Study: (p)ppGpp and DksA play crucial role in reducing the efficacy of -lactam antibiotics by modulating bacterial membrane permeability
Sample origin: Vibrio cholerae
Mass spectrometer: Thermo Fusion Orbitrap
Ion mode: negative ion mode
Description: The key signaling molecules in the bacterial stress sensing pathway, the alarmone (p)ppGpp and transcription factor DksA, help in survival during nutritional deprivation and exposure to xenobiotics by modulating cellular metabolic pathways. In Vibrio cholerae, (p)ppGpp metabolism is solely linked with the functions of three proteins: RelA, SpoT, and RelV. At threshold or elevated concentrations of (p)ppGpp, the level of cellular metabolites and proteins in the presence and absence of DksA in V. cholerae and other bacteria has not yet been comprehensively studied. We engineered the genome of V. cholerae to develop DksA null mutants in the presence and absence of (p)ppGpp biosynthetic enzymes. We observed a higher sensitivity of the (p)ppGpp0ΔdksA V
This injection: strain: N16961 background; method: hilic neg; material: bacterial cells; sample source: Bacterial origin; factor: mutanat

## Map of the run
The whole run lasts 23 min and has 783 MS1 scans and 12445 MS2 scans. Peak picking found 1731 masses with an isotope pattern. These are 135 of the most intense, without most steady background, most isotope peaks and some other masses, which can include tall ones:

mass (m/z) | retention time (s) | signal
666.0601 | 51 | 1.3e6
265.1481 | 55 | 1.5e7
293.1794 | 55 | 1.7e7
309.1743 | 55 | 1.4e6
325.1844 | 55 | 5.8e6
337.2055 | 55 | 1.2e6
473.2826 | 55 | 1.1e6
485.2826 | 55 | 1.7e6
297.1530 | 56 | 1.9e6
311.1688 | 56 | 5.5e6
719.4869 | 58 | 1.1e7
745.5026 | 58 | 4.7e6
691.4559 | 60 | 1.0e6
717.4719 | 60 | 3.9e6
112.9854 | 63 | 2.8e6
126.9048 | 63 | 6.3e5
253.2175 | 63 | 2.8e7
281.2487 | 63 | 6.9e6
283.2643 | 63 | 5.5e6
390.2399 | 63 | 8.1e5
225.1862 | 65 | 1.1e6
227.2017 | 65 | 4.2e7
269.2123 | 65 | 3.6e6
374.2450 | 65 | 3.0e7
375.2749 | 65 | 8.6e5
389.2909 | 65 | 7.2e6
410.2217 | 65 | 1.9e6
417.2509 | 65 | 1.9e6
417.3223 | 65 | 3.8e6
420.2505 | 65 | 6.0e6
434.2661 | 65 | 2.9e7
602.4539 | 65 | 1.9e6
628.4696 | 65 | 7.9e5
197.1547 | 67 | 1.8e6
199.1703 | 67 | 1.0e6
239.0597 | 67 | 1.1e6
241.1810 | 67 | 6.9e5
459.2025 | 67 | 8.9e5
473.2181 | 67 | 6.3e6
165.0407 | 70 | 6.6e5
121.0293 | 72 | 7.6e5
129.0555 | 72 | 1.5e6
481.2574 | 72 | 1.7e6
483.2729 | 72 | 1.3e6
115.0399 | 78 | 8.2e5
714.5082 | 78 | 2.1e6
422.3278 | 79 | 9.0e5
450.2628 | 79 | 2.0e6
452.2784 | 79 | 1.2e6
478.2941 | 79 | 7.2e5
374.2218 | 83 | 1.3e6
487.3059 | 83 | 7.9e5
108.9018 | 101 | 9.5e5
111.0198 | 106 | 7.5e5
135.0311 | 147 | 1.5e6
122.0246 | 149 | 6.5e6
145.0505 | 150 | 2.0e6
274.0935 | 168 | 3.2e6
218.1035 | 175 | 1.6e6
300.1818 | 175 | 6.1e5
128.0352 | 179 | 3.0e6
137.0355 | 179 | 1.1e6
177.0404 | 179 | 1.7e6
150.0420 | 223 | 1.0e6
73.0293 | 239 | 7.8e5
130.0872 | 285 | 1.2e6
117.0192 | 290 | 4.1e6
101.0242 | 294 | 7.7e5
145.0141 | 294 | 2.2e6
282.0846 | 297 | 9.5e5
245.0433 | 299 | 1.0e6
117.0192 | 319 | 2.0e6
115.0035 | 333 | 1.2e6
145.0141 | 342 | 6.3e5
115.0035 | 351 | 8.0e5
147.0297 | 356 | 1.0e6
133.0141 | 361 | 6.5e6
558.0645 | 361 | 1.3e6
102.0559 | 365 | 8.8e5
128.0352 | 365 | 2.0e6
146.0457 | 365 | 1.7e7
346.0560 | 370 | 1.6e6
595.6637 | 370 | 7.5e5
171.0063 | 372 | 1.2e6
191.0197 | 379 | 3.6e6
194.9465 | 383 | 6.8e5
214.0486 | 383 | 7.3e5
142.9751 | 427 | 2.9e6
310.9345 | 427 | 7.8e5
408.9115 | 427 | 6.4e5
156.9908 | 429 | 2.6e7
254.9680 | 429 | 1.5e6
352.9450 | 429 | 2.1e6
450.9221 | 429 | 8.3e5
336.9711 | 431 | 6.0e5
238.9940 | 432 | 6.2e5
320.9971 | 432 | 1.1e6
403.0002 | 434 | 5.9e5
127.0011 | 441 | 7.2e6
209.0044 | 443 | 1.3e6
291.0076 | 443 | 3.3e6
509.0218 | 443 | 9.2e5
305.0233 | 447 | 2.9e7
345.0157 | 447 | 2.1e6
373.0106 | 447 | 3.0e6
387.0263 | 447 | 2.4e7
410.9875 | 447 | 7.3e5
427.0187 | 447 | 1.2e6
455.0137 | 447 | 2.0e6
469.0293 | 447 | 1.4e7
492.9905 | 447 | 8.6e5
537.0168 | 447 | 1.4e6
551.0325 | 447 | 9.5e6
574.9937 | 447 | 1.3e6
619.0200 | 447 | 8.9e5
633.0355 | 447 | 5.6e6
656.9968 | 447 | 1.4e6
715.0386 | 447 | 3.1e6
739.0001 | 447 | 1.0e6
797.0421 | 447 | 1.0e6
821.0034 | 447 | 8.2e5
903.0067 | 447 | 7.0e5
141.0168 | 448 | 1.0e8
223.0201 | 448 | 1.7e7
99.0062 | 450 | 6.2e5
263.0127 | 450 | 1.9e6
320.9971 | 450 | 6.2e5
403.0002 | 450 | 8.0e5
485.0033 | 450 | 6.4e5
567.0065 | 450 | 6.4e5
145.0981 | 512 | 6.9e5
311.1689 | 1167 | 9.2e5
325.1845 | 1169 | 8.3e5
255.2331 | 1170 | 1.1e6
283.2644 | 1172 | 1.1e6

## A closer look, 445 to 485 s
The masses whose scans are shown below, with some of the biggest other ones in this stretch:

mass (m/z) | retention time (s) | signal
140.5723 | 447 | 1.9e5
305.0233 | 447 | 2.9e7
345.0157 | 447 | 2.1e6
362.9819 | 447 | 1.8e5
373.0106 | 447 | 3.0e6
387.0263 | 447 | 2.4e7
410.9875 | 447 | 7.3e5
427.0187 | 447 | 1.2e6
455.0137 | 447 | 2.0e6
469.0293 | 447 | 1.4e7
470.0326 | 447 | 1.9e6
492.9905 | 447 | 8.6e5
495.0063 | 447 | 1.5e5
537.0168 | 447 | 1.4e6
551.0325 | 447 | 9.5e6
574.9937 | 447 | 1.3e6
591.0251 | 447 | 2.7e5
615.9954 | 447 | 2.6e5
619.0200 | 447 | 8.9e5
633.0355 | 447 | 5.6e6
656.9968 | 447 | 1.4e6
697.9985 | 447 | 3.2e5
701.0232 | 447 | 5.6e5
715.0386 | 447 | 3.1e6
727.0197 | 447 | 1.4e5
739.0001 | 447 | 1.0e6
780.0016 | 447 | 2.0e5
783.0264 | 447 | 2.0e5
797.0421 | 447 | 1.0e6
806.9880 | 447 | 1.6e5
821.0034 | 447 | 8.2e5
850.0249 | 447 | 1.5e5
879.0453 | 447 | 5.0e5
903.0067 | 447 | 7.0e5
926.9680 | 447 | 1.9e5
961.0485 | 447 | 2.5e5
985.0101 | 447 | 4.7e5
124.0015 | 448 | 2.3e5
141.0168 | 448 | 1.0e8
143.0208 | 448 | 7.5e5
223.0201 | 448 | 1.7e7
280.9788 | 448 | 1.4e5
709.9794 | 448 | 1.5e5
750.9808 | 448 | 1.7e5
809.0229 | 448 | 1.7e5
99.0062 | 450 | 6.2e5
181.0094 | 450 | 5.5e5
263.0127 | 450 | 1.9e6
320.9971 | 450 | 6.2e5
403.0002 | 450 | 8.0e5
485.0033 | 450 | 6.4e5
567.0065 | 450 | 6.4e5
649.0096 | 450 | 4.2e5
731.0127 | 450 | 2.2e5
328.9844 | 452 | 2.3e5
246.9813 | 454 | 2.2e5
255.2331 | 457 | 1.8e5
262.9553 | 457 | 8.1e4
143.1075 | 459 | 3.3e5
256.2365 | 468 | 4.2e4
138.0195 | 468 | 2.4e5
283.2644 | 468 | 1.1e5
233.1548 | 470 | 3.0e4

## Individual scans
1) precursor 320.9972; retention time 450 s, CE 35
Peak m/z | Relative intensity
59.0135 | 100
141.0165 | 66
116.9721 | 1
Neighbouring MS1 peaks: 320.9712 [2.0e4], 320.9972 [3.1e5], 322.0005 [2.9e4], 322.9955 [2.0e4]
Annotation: Likely salt cluster ion: C8H12O8Na2K-.

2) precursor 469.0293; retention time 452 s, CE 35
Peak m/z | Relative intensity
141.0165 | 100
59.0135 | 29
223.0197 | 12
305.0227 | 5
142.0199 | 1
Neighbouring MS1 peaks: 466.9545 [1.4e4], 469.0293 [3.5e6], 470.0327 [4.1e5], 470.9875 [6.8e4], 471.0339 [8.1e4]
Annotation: Likely salt cluster ion: C12H18O12Na5-.

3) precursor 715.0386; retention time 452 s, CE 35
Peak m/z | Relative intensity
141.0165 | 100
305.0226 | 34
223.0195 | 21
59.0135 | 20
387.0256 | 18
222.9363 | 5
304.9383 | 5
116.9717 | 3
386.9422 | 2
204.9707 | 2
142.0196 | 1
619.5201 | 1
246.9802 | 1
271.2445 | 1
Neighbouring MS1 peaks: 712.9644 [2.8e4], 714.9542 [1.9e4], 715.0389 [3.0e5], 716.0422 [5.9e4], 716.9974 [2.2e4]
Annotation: Likely salt cluster ion: C18H27O18Na8-.

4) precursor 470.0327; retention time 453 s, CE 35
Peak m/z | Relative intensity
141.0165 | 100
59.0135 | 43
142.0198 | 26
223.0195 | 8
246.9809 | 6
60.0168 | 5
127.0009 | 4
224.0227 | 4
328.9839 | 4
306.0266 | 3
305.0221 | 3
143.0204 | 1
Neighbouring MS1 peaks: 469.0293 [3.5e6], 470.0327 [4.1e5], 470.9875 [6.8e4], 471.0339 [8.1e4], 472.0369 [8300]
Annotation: Likely magnesium adduct ion: MgC18H15O12Na-.

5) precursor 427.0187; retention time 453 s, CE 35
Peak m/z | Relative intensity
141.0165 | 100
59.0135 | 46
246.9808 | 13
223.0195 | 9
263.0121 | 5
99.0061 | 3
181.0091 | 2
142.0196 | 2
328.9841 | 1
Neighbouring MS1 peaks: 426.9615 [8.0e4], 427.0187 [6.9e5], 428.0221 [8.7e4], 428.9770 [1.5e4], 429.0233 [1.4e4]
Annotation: Likely salt cluster ion: C10H16O11Na5-.

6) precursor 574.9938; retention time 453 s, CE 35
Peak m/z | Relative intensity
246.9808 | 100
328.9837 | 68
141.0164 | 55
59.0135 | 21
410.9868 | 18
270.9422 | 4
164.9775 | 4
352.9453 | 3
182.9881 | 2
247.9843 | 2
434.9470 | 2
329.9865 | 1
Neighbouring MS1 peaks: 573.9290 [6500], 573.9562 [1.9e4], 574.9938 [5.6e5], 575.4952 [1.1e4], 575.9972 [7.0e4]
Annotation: Likely inorganic or metal-containing ion.

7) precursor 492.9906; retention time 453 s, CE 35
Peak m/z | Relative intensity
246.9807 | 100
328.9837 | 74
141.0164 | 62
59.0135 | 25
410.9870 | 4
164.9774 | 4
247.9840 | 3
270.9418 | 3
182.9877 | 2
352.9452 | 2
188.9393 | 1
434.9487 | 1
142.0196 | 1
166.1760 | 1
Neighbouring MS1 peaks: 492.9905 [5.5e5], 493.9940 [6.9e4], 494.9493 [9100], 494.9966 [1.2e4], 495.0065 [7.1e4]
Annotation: Likely inorganic or metal-containing ion.

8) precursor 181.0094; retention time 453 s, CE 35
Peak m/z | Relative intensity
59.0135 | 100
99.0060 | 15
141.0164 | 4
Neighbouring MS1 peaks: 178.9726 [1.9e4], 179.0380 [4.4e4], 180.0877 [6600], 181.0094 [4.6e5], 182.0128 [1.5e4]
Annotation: Likely salt cluster ion: C4H7O5Na2-.

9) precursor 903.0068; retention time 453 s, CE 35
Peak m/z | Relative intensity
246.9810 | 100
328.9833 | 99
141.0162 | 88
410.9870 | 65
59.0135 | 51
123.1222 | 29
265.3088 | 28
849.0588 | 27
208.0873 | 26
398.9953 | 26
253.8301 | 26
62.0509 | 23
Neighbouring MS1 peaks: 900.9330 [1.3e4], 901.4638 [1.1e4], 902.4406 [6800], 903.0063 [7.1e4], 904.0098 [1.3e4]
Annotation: Likely salt cluster ion: C20H33O24Na9K-.

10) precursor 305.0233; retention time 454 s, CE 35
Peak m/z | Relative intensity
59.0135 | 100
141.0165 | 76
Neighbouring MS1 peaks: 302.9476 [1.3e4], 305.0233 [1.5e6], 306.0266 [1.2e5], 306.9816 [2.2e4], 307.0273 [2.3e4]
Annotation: Likely salt cluster ion: C8H12O8Na3-.

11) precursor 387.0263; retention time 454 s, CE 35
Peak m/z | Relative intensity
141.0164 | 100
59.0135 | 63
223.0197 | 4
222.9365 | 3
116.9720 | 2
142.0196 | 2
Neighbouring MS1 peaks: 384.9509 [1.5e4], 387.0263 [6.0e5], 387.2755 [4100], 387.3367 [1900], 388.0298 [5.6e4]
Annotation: Likely salt cluster ion: C10H15O10Na4-.

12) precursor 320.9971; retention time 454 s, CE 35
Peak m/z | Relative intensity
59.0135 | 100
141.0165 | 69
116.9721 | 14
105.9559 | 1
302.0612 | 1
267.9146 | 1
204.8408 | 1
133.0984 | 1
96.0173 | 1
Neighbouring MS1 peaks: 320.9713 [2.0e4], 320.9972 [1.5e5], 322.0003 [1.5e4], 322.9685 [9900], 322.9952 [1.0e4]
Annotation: Likely salt cluster ion: C8H12O8Na2K-.

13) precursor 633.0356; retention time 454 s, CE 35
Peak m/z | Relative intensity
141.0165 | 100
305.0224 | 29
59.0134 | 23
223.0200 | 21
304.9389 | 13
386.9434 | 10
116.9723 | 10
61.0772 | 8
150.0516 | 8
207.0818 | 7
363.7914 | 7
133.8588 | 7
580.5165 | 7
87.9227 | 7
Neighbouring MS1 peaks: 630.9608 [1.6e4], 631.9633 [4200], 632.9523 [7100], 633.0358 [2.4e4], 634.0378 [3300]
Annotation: Likely salt cluster ion: C16H24O16Na7-.

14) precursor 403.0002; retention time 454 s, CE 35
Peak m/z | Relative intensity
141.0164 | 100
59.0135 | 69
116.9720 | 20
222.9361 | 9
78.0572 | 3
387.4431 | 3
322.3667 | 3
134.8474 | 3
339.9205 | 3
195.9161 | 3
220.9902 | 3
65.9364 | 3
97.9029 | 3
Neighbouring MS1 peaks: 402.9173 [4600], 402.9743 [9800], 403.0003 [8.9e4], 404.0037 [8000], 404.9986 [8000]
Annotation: Likely salt cluster ion: C8H15O12PNa3-.

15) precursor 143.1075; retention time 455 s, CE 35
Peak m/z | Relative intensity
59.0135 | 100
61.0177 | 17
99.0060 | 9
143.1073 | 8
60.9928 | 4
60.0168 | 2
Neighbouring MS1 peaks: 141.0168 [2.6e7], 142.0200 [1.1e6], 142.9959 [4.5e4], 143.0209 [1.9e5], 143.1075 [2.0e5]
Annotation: Best ion formula, uncertain: C8H15O2-. The spectrum may be mixed.
Peak formulas, by exact mass: m/z 59.0135 C2H3O2- (C6H12 lost) | m/z 143.1073 C8H15O2- precursor

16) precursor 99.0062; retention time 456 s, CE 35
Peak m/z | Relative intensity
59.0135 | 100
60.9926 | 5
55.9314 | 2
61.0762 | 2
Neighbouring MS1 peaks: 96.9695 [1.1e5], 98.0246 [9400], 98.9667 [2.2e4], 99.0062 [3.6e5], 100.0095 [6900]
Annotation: Likely salt cluster ion: C2H4O3Na-. A better scan would help confirm this.

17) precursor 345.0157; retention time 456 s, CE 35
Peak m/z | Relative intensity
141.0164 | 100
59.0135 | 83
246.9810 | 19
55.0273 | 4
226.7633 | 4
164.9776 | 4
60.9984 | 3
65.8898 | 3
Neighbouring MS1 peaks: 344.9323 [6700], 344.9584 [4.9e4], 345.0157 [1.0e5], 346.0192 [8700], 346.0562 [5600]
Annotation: Likely salt cluster ion: C8H13O9Na4-.

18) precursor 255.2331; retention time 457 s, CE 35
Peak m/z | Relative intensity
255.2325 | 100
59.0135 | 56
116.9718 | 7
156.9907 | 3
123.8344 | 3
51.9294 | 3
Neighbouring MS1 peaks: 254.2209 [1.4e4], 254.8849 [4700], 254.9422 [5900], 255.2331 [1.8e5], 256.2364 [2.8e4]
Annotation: C16H31O2-; most likely C16H32O2 as [M-H]-. No structure assigned.
Peak formulas, by exact mass: m/z 59.0135 C2H3O2- (C14H28 lost) | m/z 255.2325 C16H31O2- precursor
Candidates for C16H32O2 [M-H]-, with the chance of each: Palmitic acid, CCCCCCCCCCCCCCCC(=O)O 35% | Tetradecyl acetate, CCCCCCCCCCCCCCOC(C)=O 11% | not listed 54%

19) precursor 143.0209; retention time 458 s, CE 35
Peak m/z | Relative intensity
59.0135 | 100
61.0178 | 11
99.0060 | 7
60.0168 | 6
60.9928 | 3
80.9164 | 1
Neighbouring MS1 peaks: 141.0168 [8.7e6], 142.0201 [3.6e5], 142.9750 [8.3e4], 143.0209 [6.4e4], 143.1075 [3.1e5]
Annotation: Best ion formula, uncertain: C3H3N4O3-. The spectrum may be mixed.

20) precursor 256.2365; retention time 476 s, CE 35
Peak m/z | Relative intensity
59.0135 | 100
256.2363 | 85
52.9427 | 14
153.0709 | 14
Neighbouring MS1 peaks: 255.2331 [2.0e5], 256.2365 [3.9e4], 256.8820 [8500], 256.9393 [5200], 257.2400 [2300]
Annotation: C16H31O2-; most likely C16H32O2 as [M-H]-. No structure assigned. What was isolated is the M+1 isotope of that ion.

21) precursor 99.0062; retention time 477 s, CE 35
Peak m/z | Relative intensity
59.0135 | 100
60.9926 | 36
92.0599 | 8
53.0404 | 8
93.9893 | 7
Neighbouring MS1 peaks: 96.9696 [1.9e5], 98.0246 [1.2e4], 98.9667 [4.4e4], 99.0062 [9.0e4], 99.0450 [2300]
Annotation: Likely salt cluster ion: C2H4O3Na-. A better scan would help confirm this.

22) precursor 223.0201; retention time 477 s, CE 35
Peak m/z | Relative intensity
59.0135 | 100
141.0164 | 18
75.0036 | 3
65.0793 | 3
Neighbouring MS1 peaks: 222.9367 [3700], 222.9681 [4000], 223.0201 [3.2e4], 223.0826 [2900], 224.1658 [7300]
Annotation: Likely salt cluster ion: C6H9O6Na2-. A better scan would help confirm this.

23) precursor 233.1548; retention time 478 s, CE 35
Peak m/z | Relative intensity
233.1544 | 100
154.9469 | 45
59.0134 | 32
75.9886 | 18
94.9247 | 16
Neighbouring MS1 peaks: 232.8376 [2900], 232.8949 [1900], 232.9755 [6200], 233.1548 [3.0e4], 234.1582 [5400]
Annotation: Best ion formula, uncertain: C15H21O2-. A better scan would help confirm this.

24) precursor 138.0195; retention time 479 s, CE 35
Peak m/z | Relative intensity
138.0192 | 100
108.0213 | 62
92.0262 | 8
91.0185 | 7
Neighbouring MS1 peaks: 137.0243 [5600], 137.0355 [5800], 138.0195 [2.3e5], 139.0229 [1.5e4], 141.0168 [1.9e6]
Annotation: C6H4NO3-; most likely C6H5NO3 as [M-H]-. No structure assigned.

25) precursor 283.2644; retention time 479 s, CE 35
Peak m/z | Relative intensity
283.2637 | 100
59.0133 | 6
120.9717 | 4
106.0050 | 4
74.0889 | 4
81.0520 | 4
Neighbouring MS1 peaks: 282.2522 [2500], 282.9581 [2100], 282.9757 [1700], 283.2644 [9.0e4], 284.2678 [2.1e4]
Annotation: Best ion formula, uncertain: C18H35O2-.

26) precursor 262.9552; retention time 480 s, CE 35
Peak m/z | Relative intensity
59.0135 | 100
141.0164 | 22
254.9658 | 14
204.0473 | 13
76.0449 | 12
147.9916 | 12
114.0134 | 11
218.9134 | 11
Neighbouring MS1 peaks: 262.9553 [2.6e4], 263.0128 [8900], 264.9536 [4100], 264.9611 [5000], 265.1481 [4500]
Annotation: Likely salt cluster ion: C4H4O6ClF3Na-. A better scan would help confirm this.

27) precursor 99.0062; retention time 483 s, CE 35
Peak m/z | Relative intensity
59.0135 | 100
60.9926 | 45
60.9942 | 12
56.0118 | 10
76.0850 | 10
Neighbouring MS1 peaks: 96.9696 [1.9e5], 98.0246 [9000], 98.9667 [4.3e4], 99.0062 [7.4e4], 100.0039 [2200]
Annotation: Likely salt cluster ion: C2H4O3Na-. A better scan would help confirm this.

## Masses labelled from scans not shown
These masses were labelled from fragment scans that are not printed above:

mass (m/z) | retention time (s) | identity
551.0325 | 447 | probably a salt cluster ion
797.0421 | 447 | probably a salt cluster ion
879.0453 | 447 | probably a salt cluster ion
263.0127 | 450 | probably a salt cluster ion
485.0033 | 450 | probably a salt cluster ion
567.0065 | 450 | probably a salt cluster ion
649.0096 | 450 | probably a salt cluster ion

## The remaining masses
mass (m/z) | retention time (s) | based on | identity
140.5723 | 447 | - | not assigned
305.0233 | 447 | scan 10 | probably a salt cluster ion
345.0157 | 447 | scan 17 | probably a salt cluster ion
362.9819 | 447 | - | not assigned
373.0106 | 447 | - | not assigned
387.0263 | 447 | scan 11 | probably a salt cluster ion
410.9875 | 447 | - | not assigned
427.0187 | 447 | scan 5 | probably a salt cluster ion
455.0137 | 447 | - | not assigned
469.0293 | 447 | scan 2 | probably a salt cluster ion
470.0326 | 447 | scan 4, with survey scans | probably an isotope peak of 469.0293
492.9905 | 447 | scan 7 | probably an inorganic or metal-containing ion
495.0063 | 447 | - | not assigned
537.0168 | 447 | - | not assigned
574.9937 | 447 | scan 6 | probably an inorganic or metal-containing ion
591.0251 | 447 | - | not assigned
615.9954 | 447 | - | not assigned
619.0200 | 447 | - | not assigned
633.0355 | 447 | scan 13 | probably a salt cluster ion
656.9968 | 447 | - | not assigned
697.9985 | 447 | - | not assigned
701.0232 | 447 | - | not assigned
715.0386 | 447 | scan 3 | probably a salt cluster ion
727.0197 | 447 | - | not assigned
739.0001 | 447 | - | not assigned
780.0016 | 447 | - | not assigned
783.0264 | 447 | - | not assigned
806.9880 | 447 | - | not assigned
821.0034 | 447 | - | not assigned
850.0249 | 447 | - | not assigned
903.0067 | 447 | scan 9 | probably a salt cluster ion
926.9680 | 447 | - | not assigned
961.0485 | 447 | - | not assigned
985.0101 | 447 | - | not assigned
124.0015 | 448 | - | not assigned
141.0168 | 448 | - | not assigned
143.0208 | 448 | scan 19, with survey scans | probably an isotope peak of 141.0168, and not the ion that its scan alone suggests
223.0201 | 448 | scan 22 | probably a salt cluster ion
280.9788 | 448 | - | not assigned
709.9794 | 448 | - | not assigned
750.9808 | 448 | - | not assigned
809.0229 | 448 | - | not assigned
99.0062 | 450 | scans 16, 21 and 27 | probably a salt cluster ion
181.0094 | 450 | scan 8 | probably a salt cluster ion
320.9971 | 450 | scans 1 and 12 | probably a salt cluster ion
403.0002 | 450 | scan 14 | probably a salt cluster ion
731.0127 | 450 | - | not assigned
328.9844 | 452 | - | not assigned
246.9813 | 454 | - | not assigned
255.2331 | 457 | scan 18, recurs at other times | probably C16H32O2 [M-H]- (perhaps background, or a peak's tail)
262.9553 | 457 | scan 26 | probably a salt cluster ion
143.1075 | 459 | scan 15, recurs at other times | tentatively C8H15O2- (the spectrum may be mixed) (perhaps background, or a peak's tail)
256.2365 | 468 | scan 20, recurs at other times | perhaps an isotope peak of C16H31O2- (perhaps background, or a peak's tail)
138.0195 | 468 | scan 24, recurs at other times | probably C6H5NO3 [M-H]- (perhaps background, or a peak's tail)
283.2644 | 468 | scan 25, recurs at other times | tentatively C18H35O2- (perhaps background, or a peak's tail)
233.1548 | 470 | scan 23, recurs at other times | tentatively C15H21O2- (perhaps background, or a peak's tail)